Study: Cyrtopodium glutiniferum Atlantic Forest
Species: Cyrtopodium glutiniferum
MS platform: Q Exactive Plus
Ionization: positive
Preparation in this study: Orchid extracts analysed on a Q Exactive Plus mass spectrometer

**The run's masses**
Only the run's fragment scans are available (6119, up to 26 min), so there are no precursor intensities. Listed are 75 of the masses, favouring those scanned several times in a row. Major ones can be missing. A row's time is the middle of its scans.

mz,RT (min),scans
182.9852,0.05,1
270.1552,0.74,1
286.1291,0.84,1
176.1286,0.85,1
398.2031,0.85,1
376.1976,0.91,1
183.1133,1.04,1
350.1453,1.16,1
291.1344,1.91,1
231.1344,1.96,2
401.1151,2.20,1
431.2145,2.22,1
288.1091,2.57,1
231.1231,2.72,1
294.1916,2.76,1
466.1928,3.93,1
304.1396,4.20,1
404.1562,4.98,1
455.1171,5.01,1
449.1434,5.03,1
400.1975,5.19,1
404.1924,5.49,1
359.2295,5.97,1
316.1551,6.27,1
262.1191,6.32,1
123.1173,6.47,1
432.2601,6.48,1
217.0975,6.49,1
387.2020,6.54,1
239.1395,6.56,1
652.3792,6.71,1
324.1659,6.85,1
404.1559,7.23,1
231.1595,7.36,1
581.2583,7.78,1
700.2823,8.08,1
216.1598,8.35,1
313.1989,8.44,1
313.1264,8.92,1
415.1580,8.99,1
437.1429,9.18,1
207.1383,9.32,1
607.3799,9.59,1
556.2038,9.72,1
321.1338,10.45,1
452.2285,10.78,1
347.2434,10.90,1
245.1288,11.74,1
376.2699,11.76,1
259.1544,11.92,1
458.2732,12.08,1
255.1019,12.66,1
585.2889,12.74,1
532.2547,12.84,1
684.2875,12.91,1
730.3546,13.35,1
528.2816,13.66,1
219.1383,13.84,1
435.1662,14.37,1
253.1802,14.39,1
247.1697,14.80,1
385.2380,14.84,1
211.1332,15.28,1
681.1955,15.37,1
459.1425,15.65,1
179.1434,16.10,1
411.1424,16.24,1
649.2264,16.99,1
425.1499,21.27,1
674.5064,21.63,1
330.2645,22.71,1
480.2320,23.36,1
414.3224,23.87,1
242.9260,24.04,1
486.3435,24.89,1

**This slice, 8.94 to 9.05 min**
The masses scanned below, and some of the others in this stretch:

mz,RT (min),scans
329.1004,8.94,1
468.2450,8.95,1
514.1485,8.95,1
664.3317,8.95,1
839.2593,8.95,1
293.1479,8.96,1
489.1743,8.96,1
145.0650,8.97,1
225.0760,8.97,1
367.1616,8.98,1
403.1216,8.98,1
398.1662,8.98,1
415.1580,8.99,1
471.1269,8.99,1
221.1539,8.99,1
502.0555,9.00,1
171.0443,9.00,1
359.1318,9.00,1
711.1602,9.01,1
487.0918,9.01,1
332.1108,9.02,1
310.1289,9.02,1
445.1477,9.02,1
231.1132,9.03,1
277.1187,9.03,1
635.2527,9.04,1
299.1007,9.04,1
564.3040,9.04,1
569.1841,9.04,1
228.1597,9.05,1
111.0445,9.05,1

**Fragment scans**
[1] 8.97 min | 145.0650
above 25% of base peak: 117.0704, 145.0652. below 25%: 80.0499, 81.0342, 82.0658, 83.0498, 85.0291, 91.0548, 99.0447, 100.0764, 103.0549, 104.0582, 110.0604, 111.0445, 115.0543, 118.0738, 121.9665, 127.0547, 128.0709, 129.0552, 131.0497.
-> Likely formula C10H8O ([M+H]+, ion C10H9O+). (p = 0.83).
Peaks: 145.0652: C10H9O+ (precursor); 127.0547: C10H7+ (H2O lost); 117.0704: C9H9+ (CO lost); 115.0543: C9H7+ (CH2O lost); 103.0549: C8H7+ (C2H2O lost); 81.0342: C5H5O+ (C5H4 lost)
Candidates for C10H8O [M+H]+, with the chance of each: 8% O=C1CC2c3ccccc3C12 (in silico); 5% tricyclo[5.2.1.02,6]deca-1,6,8-trien-3-one, O=C1CCC2=C3C=CC(=C12)C3; 5% Naphthalene 1,2-oxide, C1=CC2OC2c2ccccc21; 82% none of these

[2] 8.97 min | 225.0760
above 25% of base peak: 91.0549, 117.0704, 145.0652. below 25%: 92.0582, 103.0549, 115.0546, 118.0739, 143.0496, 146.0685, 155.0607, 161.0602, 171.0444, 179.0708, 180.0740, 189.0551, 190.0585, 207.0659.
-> Likely formula C11H12O5 ([M+H]+, ion C11H13O5+). (p = 0.99).
Peaks: 189.0551: C11H9O3+ (2 H2O lost); 179.0708: C10H11O3+ (CH2O2 lost); 171.0444: C11H7O2+ (3 H2O lost); 161.0602: C10H9O2+ (CH2O2 + H2O lost); 145.0652: C10H9O+ (CH4O4 lost); 117.0704: C9H9+ (C2H4O5 lost); 103.0549: C8H7+ (C3H6O5 lost); 91.0549: C7H7+ (C4H6O5 lost)

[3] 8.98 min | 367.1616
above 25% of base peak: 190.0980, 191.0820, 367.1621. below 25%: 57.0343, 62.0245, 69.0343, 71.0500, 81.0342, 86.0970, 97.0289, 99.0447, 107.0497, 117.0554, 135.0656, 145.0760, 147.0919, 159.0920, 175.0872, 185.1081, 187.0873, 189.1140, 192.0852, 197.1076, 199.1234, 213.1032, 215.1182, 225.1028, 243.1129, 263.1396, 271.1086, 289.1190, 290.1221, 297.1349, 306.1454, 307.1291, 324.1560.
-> Likely formula C16H22N4O6 ([M+H]+, ion C16H23N4O6+). (p = 0.74).
Peaks: 367.1621: C16H23N4O6+ (precursor); 289.1190: C15H17N2O4+ (CH6N2O2 lost); 271.1086: C15H15N2O3+; 225.1028: C14H13N2O+; 213.1032: C13H13N2O+ (C3H10N2O5 lost); 199.1234: C13H15N2+ (C3H8N2O6 lost); 191.0820: C10H11N2O2+ (C6H12N2O4 lost); 190.0980: C10H12N3O+ (C6H11NO5 lost); 187.0873: C11H11N2O+ (C5H12N2O5 lost); 185.1081: C12H13N2+ (C4H10N2O6 lost); 175.0872: C10H11N2O+ (C6H12N2O5 lost); 159.0920: C10H11N2+; 147.0919: C9H11N2+; 135.0656: C5H11O4+; 117.0554: C5H9O3+; 99.0447: C5H7O2+; 86.0970: C5H12N+; 81.0342: C5H5O+; 71.0500: C4H7O+; 69.0343: C4H5O+

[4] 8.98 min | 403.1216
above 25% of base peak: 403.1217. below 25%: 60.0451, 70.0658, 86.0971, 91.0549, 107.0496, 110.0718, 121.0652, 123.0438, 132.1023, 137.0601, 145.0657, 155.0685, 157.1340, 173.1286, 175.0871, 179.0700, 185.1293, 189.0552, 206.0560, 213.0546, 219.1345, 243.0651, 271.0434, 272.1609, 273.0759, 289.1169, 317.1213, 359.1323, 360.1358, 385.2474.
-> Losses from the precursor: CO2 to 359.1323, C3H2O3 to 317.1213. Fragments with one fitting formula: 157.1340 C8H17N2O+, 132.1023 C6H14NO2+, 110.0718 C5H8N3+, 107.0496 C7H7O+, 86.0971 C5H12N+, 60.0451 C2H6NO+. Tentative formulas, best first: C13H19N6O9+ 0.12. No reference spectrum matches.

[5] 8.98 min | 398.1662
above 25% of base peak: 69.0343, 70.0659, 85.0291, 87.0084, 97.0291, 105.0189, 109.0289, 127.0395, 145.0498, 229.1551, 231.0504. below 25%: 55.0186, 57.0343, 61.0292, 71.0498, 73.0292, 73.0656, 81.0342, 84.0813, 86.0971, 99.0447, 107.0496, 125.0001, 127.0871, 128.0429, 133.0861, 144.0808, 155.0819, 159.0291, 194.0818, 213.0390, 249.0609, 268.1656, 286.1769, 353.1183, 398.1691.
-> The ion is C15H28NO11+. (p = 0.97).
Peaks: 398.1691: C15H28NO11+ (precursor); 249.0609: C9H13O8+ (C6H15NO3 lost); 194.0818: C10H12NO3+; 159.0291: C6H7O5+; 145.0498: C6H9O4+; 133.0861: C6H13O3+; 127.0395: C6H7O3+; 109.0289: C6H5O2+; 107.0496: C7H7O+; 105.0189: C3H5O4+; 99.0447: C5H7O2+; 97.0291: C5H5O2+; 87.0084: C3H3O3+; 85.0291: C4H5O2+; 81.0342: C5H5O+; 73.0656: C4H9O+; 73.0292: C3H5O2+; 71.0498: C4H7O+; 69.0343: C4H5O+; 61.0292: C2H5O2+; 57.0343: C3H5O+; 55.0186: C3H3O+

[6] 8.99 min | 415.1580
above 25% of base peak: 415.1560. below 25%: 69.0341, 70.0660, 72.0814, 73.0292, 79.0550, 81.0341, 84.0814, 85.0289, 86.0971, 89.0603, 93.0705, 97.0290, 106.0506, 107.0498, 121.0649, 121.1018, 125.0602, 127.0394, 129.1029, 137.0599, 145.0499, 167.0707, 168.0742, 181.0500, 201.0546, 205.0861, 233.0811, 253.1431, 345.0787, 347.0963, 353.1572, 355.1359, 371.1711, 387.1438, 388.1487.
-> Losses from the precursor: C5H8 to 347.0963. Fragments with one fitting formula: 129.1029 C6H13N2O+, 127.0394 C6H7O3+, 125.0602 C7H9O2+, 121.1018 C9H13+, 107.0498 C7H7O+, 106.0506 C3H8NO3+, 97.0290 C5H5O2+, 93.0705 C7H9+, 89.0603 C4H9O2+, 86.0971 C5H12N+, 85.0289 C4H5O2+, 84.0814 C5H10N+, 81.0341 C5H5O+, 79.0550 C6H7+, 73.0292 C3H5O2+, 72.0814 C4H10N+, 70.0660 C4H8N+, 69.0341 C4H5O+. Tentative formulas, best first: C15H23N6O8+ 0.27. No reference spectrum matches.

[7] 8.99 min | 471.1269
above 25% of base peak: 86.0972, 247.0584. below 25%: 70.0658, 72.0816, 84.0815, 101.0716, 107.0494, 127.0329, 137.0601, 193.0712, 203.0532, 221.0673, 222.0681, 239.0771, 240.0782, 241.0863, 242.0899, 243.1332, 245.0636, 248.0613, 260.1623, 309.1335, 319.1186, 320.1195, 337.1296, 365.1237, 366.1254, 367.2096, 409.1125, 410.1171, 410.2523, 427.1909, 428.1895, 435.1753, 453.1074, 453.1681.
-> Elutes with scan 2, and the two masses fit one molecule, C11H12O5, as [M+H]+ there and [2M+Na]+ here. From this scan alone: Fragments with one fitting formula: 107.0494 C7H7O+, 86.0972 C5H12N+, 84.0815 C5H10N+, 72.0816 C4H10N+, 70.0658 C4H8N+. No confident formula. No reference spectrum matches.

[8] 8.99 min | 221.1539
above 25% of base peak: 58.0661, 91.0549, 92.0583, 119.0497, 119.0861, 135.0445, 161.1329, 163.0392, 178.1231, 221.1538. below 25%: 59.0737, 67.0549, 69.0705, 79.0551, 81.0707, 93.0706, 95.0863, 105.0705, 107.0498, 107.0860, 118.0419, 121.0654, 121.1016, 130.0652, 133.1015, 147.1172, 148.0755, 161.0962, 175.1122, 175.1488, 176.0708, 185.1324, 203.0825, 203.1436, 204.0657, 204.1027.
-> The ion is C14H21O2+. (p = 0.99).
Peaks: 221.1538: C14H21O2+ (precursor); 203.1436: C14H19O+ (H2O lost); 175.1488: C13H19+ (CH2O2 lost); 175.1122: C12H15O+ (C2H6O lost); 161.1329: C12H17+ (C2H4O2 lost); 161.0962: C11H13O+ (C3H8O lost); 147.1172: C11H15+ (C3H6O2 lost); 135.0445: C8H7O2+ (C6H14 lost); 133.1015: C10H13+ (C4H8O2 lost); 121.1016: C9H13+ (C5H8O2 lost); 121.0654: C8H9O+ (C6H12O lost); 119.0861: C9H11+ (C5H10O2 lost); 119.0497: C8H7O+ (C6H14O lost); 118.0419: C8H6O+•; 107.0860: C8H11+ (C6H10O2 lost); 107.0498: C7H7O+ (C7H14O lost); 105.0705: C8H9+ (C6H12O2 lost); 95.0863: C7H11+ (C7H10O2 lost); 93.0706: C7H9+ (C7H12O2 lost); 91.0549: C7H7+ (C7H14O2 lost); 81.0707: C6H9+ (C8H12O2 lost); 79.0551: C6H7+ (C8H14O2 lost); 69.0705: C5H9+ (C9H12O2 lost); 67.0549: C5H7+ (C9H14O2 lost)

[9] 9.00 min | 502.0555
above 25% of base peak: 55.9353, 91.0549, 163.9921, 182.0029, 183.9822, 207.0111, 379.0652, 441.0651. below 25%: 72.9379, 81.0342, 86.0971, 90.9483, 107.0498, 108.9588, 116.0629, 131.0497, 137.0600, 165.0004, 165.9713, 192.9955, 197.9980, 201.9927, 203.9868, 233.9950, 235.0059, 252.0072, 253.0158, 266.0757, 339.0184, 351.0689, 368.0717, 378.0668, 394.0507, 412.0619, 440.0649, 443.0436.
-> Fragments with one fitting formula: 107.0498 C7H7O+, 91.0549 C7H7+, 86.0971 C5H12N+, 81.0342 C5H5O+. No confident formula. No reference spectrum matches.

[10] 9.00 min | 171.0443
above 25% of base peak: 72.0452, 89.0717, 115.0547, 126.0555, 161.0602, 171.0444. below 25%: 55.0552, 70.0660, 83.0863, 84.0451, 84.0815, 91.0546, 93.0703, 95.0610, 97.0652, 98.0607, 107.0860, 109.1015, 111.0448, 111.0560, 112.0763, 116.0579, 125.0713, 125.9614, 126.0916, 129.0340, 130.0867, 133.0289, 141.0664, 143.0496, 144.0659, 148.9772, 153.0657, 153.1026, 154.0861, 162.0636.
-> The ion is C11H7O2+. Another ion of the same compound would help confirm this. Much of the strong signal is not assigned to this ion.

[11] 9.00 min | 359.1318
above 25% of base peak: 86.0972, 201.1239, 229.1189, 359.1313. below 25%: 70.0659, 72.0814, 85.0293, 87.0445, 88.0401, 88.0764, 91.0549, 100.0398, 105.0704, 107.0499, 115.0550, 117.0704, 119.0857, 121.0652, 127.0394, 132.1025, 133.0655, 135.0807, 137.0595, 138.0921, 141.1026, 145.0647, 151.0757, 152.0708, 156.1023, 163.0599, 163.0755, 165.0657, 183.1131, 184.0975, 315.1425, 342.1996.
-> Fragments with one fitting formula: 156.1023 C8H14NO2+, 141.1026 C7H13N2O+, 138.0921 C8H12NO+, 132.1025 C6H14NO2+, 117.0704 C9H9+, 107.0499 C7H7O+, 91.0549 C7H7+, 88.0401 C3H6NO2+, 86.0972 C5H12N+, 85.0293 C4H5O2+. Tentative formulas, best first: C12H19N6O7+ 0.15. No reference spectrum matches.

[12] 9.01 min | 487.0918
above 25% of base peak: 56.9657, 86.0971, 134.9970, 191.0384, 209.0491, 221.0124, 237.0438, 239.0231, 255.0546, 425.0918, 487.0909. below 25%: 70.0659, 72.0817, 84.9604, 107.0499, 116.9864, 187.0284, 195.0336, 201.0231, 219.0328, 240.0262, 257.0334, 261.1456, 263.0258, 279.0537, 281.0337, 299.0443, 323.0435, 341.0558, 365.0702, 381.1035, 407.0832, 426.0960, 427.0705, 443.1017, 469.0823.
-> Reads as calcium adduct ion (CaC14H27N2O12S+). (p = 0.53)

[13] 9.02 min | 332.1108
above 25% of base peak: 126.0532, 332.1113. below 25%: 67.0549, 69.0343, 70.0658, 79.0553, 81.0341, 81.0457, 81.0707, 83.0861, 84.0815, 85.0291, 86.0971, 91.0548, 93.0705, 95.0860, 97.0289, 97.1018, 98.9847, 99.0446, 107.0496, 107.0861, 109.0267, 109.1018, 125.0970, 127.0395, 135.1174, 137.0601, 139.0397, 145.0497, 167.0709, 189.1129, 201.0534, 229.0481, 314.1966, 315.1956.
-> Tentative composition C15H19NNaO6+. (p = 0.65).
Peaks: 332.1113: C15H19NNaO6+ (precursor); 229.0481: C11H10NaO4+ (C4H9NO2 lost); 189.1129: C9H17O4+ (C6H2NNaO2 lost); 167.0709: C9H11O3+ (C6H8NNaO3 lost); 137.0601: C8H9O2+ (C7H10NNaO4 lost); 135.1174: C10H15+ (C5H4NNaO6 lost); 127.0395: C6H7O3+; 126.0532: C4H9NNaO2+; 125.0970: C8H13O+; 109.0267: C4H6NaO2+; 107.0861: C8H11+; 107.0496: C7H7O+; 97.1018: C7H13+; 97.0289: C5H5O2+; 95.0860: C7H11+; 93.0705: C7H9+; 86.0971: C5H12N+; 85.0291: C4H5O2+; 84.0815: C5H10N+; 83.0861: C6H11+

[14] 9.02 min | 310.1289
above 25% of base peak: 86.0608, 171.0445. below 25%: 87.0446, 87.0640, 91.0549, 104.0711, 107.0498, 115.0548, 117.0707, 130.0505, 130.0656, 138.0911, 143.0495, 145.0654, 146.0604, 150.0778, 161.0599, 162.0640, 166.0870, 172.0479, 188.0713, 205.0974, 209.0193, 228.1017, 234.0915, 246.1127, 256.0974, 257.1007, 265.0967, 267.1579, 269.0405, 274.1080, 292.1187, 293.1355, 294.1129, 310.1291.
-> Likely formula C15H19NO6 ([M+H]+, ion C15H20NO6+). (p = 0.98).
Peaks: 310.1291: C15H20NO6+ (precursor); 292.1187: C15H18NO5+ (H2O lost); 274.1080: C15H16NO4+ (2 H2O lost); 256.0974: C15H14NO3+ (3 H2O lost); 188.0713: C11H10NO2+ (C4H10O4 lost); 166.0870: C9H12NO2+ (C6H8O4 lost); 161.0599: C10H9O2+ (C5H11NO4 lost); 143.0495: C10H7O+ (C5H13NO5 lost); 130.0656: C9H8N+ (C6H12O6 lost); 117.0707: C9H9+ (C6H11NO6 lost); 107.0498: C7H7O+; 91.0549: C7H7+; 86.0608: C4H8NO+

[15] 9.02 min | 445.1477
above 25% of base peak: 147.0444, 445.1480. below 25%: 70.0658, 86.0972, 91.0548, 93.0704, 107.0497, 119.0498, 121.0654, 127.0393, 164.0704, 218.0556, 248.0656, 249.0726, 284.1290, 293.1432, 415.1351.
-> Likely formula C21H26O9 ([M+Na]+, ion C21H26NaO9+). (p = 0.79).
Peaks: 445.1480: C21H26NaO9+ (precursor); 147.0444: C9H7O2+; 121.0654: C8H9O+; 119.0498: C8H7O+; 93.0704: C7H9+
Candidates for C21H26O9 [M+Na]+, with the chance of each: 13% COc1cc(C(O)C(CO)Oc2c(OC)cc(C(=O)CCO)cc2OC)ccc1O; 87% none of these

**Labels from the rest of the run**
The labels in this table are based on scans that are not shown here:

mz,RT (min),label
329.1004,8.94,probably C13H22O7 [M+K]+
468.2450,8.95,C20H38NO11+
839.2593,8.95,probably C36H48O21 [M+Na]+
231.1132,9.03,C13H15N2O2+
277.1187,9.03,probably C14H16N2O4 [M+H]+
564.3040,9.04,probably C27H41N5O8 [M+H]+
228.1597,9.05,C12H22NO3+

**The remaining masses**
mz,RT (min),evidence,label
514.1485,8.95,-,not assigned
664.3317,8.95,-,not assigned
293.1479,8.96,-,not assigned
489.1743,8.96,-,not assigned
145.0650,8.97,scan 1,probably C10H8O [M+H]+
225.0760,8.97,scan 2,probably C11H12O5 [M+H]+
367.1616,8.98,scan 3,probably C16H22N4O6 [M+H]+
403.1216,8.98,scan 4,not assigned
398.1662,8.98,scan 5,C15H28NO11+
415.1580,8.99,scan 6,not assigned
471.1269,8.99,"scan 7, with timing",probably [2M+Na]+ of the molecule that gives 225.0760 (C11H12O5)
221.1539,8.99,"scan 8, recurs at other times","C14H21O2+ (perhaps background, or a peak's tail)"
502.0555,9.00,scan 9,not assigned
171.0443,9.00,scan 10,probably C11H7O2+ (the spectrum may be mixed)
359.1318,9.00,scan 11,not assigned
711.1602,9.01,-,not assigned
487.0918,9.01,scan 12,probably a calcium adduct ion
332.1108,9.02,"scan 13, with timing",probably [M+Na]+ of the molecule that gives 310.1289 (C15H19NO6)
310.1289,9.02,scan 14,probably C15H19NO6 [M+H]+
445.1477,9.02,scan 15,probably C21H26O9 [M+Na]+
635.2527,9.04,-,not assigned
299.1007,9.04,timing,probably [M+Na]+ of the molecule that gives 277.1187 (C14H16N2O4)
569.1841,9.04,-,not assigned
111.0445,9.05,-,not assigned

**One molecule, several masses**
- At 8.97 min, 2 masses probably come from one molecule, C11H12O5: 225.0760 [M+H]+ and 471.1269 [2M+Na]+.
- At 9.02 min, 2 masses probably come from one molecule, C15H19NO6: 310.1289 [M+H]+ and 332.1108 [M+Na]+.
- At 9.03 min, 2 masses probably come from one molecule, C14H16N2O4: 277.1187 [M+H]+ and 299.1007 [M+Na]+.